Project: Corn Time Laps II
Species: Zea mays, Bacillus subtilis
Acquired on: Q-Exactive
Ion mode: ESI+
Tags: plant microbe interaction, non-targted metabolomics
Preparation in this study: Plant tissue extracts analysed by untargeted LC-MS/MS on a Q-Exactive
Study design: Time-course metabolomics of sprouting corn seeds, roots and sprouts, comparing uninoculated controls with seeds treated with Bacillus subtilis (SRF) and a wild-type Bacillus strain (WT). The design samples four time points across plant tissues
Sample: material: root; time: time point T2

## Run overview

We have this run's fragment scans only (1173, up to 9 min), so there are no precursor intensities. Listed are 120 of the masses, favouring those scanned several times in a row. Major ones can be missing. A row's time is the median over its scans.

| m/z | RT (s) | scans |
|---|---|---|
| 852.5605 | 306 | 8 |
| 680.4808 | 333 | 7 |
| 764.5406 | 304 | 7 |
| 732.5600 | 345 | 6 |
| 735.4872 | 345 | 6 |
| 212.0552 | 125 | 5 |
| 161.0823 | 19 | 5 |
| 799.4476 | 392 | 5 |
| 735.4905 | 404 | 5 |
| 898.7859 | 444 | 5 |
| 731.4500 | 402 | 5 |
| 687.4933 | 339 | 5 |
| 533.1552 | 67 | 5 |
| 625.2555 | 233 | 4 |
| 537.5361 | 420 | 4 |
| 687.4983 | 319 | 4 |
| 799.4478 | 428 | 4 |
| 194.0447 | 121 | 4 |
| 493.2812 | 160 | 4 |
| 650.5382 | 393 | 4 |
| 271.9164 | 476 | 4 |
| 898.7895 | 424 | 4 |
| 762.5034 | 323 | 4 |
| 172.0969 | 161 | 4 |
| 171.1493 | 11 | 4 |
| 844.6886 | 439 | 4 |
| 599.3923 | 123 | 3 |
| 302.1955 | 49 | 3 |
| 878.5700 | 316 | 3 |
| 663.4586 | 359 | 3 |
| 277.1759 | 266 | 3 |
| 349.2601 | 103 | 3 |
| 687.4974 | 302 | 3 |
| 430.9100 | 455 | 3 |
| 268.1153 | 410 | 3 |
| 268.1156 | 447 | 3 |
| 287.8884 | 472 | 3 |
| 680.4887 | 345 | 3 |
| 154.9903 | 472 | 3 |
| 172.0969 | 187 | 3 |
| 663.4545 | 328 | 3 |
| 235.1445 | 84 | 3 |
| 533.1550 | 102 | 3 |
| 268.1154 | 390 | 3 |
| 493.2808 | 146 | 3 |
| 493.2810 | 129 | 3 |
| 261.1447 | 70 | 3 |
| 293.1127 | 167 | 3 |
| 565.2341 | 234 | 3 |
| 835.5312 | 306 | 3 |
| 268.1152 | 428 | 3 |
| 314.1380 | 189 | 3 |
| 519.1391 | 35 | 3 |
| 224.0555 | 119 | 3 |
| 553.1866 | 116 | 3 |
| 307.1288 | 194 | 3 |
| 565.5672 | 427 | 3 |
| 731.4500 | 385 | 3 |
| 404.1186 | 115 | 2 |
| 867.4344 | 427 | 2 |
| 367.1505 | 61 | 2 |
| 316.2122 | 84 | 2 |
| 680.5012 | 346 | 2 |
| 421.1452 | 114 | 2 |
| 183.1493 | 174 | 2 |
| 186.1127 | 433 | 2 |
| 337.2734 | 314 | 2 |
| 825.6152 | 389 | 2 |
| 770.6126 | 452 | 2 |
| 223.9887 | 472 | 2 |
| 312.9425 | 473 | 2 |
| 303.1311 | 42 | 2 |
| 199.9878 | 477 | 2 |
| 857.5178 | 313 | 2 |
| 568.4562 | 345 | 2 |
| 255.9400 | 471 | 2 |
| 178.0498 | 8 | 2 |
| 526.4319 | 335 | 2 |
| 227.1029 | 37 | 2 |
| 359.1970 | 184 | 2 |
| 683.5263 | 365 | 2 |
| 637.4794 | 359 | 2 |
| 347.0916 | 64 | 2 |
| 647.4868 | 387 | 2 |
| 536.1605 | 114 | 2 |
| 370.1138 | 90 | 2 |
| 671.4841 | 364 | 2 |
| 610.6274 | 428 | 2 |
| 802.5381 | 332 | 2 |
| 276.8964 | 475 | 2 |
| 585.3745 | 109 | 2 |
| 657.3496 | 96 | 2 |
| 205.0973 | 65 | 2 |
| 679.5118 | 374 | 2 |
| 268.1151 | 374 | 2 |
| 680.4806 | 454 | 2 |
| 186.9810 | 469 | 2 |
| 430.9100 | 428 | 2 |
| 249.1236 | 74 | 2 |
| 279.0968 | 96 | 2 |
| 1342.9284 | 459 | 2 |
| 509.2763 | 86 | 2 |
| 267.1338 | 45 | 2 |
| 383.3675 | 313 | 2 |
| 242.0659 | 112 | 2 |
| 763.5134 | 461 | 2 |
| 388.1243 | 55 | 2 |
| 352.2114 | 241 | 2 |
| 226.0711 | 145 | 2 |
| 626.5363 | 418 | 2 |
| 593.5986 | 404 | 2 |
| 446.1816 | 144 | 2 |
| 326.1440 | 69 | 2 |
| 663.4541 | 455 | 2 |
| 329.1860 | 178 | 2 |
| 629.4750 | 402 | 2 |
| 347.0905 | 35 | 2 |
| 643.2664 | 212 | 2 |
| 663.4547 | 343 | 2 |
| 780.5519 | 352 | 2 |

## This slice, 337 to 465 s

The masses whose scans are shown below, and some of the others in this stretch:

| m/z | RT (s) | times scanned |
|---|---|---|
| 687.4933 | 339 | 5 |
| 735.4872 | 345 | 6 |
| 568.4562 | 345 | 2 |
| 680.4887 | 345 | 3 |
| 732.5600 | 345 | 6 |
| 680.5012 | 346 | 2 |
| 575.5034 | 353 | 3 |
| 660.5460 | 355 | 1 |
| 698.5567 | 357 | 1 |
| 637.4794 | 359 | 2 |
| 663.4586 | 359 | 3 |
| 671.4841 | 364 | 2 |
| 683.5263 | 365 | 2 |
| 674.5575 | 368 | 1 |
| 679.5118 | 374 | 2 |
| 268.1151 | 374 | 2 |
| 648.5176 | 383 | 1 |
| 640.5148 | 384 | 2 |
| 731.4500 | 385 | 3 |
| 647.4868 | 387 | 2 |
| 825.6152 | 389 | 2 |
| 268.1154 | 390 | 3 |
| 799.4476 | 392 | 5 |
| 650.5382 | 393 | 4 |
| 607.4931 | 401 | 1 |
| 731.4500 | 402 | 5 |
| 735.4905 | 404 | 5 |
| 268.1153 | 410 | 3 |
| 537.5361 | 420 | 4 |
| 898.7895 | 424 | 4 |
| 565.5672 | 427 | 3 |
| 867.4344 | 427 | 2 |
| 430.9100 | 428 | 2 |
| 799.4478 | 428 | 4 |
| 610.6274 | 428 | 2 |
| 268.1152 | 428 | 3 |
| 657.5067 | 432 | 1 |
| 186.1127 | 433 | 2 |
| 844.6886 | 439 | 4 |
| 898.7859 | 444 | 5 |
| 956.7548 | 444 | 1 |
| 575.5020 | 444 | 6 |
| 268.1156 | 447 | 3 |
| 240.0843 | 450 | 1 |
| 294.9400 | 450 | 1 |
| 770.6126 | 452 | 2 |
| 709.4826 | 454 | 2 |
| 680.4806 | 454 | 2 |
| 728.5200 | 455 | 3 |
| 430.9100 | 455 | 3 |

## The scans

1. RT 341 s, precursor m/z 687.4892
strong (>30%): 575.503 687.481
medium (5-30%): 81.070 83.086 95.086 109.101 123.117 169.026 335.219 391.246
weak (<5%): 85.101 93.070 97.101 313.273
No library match. No formula scored well. Fragments with one fitting formula: 123.117 C9H15+, 109.101 C8H13+, 95.086 C7H11+, 83.086 C6H11+, 81.070 C6H9+.

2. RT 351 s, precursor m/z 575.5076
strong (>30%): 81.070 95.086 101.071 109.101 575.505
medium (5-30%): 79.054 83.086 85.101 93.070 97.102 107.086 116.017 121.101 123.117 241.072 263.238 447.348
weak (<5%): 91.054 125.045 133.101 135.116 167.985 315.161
Assigned ions: 109.101 C8H13+, 95.086 C7H11+, 93.070 C7H9+, 85.101 C6H13+, 83.086 C6H11+, 81.070 C6H9+. Tentative composition C37H67O4+.

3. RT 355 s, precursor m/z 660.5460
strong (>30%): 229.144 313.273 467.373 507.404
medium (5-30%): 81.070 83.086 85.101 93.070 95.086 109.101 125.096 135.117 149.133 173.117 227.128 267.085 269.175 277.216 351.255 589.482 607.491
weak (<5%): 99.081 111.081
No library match. No formula scored well. Fragments with one fitting formula: 109.101 C8H13+, 95.086 C7H11+, 85.101 C6H13+, 83.086 C6H11+, 81.070 C6H9+.

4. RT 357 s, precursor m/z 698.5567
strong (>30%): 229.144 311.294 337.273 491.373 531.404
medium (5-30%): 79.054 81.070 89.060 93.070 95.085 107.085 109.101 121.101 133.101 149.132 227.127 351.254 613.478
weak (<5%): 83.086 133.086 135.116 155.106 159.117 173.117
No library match. No formula scored well. Fragments with one fitting formula: 109.101 C8H13+, 107.085 C8H11+, 95.085 C7H11+, 93.070 C7H9+, 81.070 C6H9+.

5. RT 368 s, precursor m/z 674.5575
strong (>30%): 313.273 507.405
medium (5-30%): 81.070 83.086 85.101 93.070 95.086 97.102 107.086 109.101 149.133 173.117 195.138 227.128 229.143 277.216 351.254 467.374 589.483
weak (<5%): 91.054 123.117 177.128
Fragments: 313.273 C19H37O3+, 229.143 C12H21O4+, 227.128 C12H19O4+, 109.101 C8H13+, 95.086 C7H11+, 81.070 C6H9+. C38H76NO8+; most likely C38H72O8 as [M+NH4]+. No structure assigned. Much of the strong signal is not assigned to this ion.

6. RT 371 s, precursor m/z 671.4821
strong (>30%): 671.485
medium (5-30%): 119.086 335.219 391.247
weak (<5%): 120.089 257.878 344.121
Tentative composition C39H68NaO7+. This scan alone may not settle the call.
Structure candidates for C39H68O7 [M+Na]+, most likely first: Uvaricin, CCCCCCCCCCC(OC(C)=O)C1CCC(C2CCC(C(O)CCCCCCCCCCCCC3=CC(C)OC3=O)O2)O1, p=24% | CCCCCCCCCCC(OC(C)=O)C1CCC(C2CCC(C(O)CCCCCCCCCCCCC3C=C(C)OC3=O)O2)O1, p=3% | something else, p=73%

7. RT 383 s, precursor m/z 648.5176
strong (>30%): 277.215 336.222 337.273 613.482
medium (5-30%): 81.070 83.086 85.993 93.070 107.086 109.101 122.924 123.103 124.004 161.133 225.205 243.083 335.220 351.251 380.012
Assigned product ions: 613.482 C39H65O5+, 277.215 C18H29O2+. Tentative composition C39H70NO6+.

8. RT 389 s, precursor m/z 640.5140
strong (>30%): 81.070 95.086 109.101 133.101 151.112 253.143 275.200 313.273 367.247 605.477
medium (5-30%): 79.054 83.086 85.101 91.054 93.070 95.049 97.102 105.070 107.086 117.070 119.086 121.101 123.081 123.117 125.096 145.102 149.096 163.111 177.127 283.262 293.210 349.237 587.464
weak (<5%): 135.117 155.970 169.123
Peaks explained: 313.273 C19H37O3+, 133.101 C10H13+. Tentative composition C37H70NO7+.

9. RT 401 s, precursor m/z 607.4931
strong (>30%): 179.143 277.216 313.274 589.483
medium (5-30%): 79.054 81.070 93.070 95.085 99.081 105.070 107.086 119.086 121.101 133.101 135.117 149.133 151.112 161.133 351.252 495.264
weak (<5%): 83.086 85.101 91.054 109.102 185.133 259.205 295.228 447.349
Assigned ions: 589.483 C37H65O5+, 313.274 C19H37O3+, 277.216 C18H29O2+, 179.143 C12H19O+, 121.101 C9H13+, 81.070 C6H9+. Tentative composition C37H67O6+.

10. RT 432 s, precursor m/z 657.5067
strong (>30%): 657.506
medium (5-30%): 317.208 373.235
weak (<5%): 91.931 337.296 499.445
Assigned product ions: 373.235 C21H34NaO4+, 317.208 C18H30NaO3+. Tentative composition C39H70NaO6+.

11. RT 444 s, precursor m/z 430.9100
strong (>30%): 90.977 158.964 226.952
Reads as salt cluster ion.

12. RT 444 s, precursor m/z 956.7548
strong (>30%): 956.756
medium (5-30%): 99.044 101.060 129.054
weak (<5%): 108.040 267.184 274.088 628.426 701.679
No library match. No formula scored well. Fragments with one fitting formula: 101.060 C5H9O2+, 99.044 C5H7O2+.

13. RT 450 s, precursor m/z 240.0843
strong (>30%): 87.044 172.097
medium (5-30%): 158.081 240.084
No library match. Ranked ion formulas (unconfirmed): C9H15NNaO5+, score 0.24. Fragments with one fitting formula: 172.097 C8H14NO3+, 158.081 C7H12NO3+, 87.044 C4H7O2+.

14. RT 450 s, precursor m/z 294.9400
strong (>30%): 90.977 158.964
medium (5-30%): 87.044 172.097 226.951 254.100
Reads as salt cluster ion.

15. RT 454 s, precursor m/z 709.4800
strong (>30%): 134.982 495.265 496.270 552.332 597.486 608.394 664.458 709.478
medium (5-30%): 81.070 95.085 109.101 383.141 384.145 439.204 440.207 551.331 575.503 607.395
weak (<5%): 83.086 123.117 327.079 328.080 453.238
Assigned ions: 134.982 CH5NaO4P+, 95.085 C7H11+, 81.070 C6H9+. Composition C38H71NaO8P+; not identified further.

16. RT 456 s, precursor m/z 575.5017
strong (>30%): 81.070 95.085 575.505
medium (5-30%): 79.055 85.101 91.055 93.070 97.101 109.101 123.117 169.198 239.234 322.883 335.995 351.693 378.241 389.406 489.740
C37H67O4+; most likely C37H68O5 as [M+H-H2O]+. No structure assigned. This scan alone may not settle the call.

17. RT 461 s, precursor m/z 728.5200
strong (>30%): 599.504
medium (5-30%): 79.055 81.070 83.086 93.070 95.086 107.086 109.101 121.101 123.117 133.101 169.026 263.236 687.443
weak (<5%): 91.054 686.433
Assigned product ions: 599.504 C39H67O4+, 169.026 C4H10O5P+, 109.101 C8H13+, 95.086 C7H11+, 93.070 C7H9+, 81.070 C6H9+. Likely CCCCCC=CCC=CCCCCCCCC(=O)OCC(COP(=O)(O)OC)OC(=O)CCCCCCCC=CCC=CCCCCC or a close isomer (C40H71O8P, [M+NH4]+). Likely class: Glycerophospholipids.

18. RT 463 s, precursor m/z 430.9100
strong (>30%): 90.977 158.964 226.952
Reads as salt cluster ion.

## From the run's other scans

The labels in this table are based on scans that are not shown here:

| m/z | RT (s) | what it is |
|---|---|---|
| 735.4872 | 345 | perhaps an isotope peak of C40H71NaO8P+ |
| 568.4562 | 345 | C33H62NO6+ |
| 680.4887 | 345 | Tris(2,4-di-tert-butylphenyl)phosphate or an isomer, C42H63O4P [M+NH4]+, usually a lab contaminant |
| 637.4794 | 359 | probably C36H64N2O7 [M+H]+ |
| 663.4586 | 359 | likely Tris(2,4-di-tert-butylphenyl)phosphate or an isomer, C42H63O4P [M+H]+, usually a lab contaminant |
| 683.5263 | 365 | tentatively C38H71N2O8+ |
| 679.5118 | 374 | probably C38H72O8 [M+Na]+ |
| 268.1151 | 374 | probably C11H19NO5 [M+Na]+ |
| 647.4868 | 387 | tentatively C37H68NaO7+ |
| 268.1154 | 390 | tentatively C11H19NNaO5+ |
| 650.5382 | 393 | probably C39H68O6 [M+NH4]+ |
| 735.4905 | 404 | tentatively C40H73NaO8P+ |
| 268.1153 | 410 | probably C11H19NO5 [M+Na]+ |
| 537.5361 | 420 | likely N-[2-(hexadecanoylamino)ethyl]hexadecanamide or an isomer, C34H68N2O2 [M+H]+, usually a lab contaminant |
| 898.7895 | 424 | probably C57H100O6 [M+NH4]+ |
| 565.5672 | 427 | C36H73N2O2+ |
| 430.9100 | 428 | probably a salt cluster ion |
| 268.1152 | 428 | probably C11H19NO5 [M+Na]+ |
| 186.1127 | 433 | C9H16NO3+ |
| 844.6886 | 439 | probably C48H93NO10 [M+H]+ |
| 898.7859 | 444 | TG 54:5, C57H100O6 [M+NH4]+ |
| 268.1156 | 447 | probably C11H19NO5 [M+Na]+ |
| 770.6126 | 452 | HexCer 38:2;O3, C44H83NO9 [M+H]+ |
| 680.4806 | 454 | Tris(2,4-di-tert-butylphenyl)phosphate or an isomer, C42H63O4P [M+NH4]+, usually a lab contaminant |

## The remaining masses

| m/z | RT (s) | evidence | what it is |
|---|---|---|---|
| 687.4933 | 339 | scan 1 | not assigned |
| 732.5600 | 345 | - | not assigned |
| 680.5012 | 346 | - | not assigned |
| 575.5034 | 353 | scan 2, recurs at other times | tentatively C37H67O4+ (perhaps background, or a peak's tail) |
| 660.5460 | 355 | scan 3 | not assigned |
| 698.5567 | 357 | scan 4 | not assigned |
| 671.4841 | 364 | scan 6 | tentatively C39H68NaO7+ |
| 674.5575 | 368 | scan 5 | probably C38H72O8 [M+NH4]+ (the spectrum may be mixed) |
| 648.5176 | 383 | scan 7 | tentatively C39H70NO6+ |
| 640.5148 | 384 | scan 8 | tentatively C37H70NO7+ |
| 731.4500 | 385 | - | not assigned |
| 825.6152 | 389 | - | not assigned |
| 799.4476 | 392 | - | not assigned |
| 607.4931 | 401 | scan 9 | tentatively C37H67O6+ |
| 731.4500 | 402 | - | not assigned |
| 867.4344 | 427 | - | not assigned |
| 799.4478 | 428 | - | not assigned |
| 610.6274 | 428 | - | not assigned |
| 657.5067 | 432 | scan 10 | tentatively C39H70NaO6+ |
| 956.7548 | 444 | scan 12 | not assigned |
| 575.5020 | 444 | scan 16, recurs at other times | probably C37H68O5 [M+H-H2O]+ (perhaps background, or a peak's tail) |
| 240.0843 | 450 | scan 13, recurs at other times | not assigned (perhaps background, or a peak's tail) |
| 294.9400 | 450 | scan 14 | probably a salt cluster ion |
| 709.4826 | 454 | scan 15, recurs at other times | probably C38H71NaO8P+ (perhaps background, or a peak's tail) |
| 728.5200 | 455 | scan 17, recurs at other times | likely CCCCCC=CCC=CCCCCCCCC(=O)OCC(COP(=O)(O)OC)OC(=O)CCCCCCCC=CCC=CCCCCC or an isomer, C40H71O8P [M+NH4]+ (perhaps background, or a peak's tail) |
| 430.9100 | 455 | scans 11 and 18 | probably a salt cluster ion |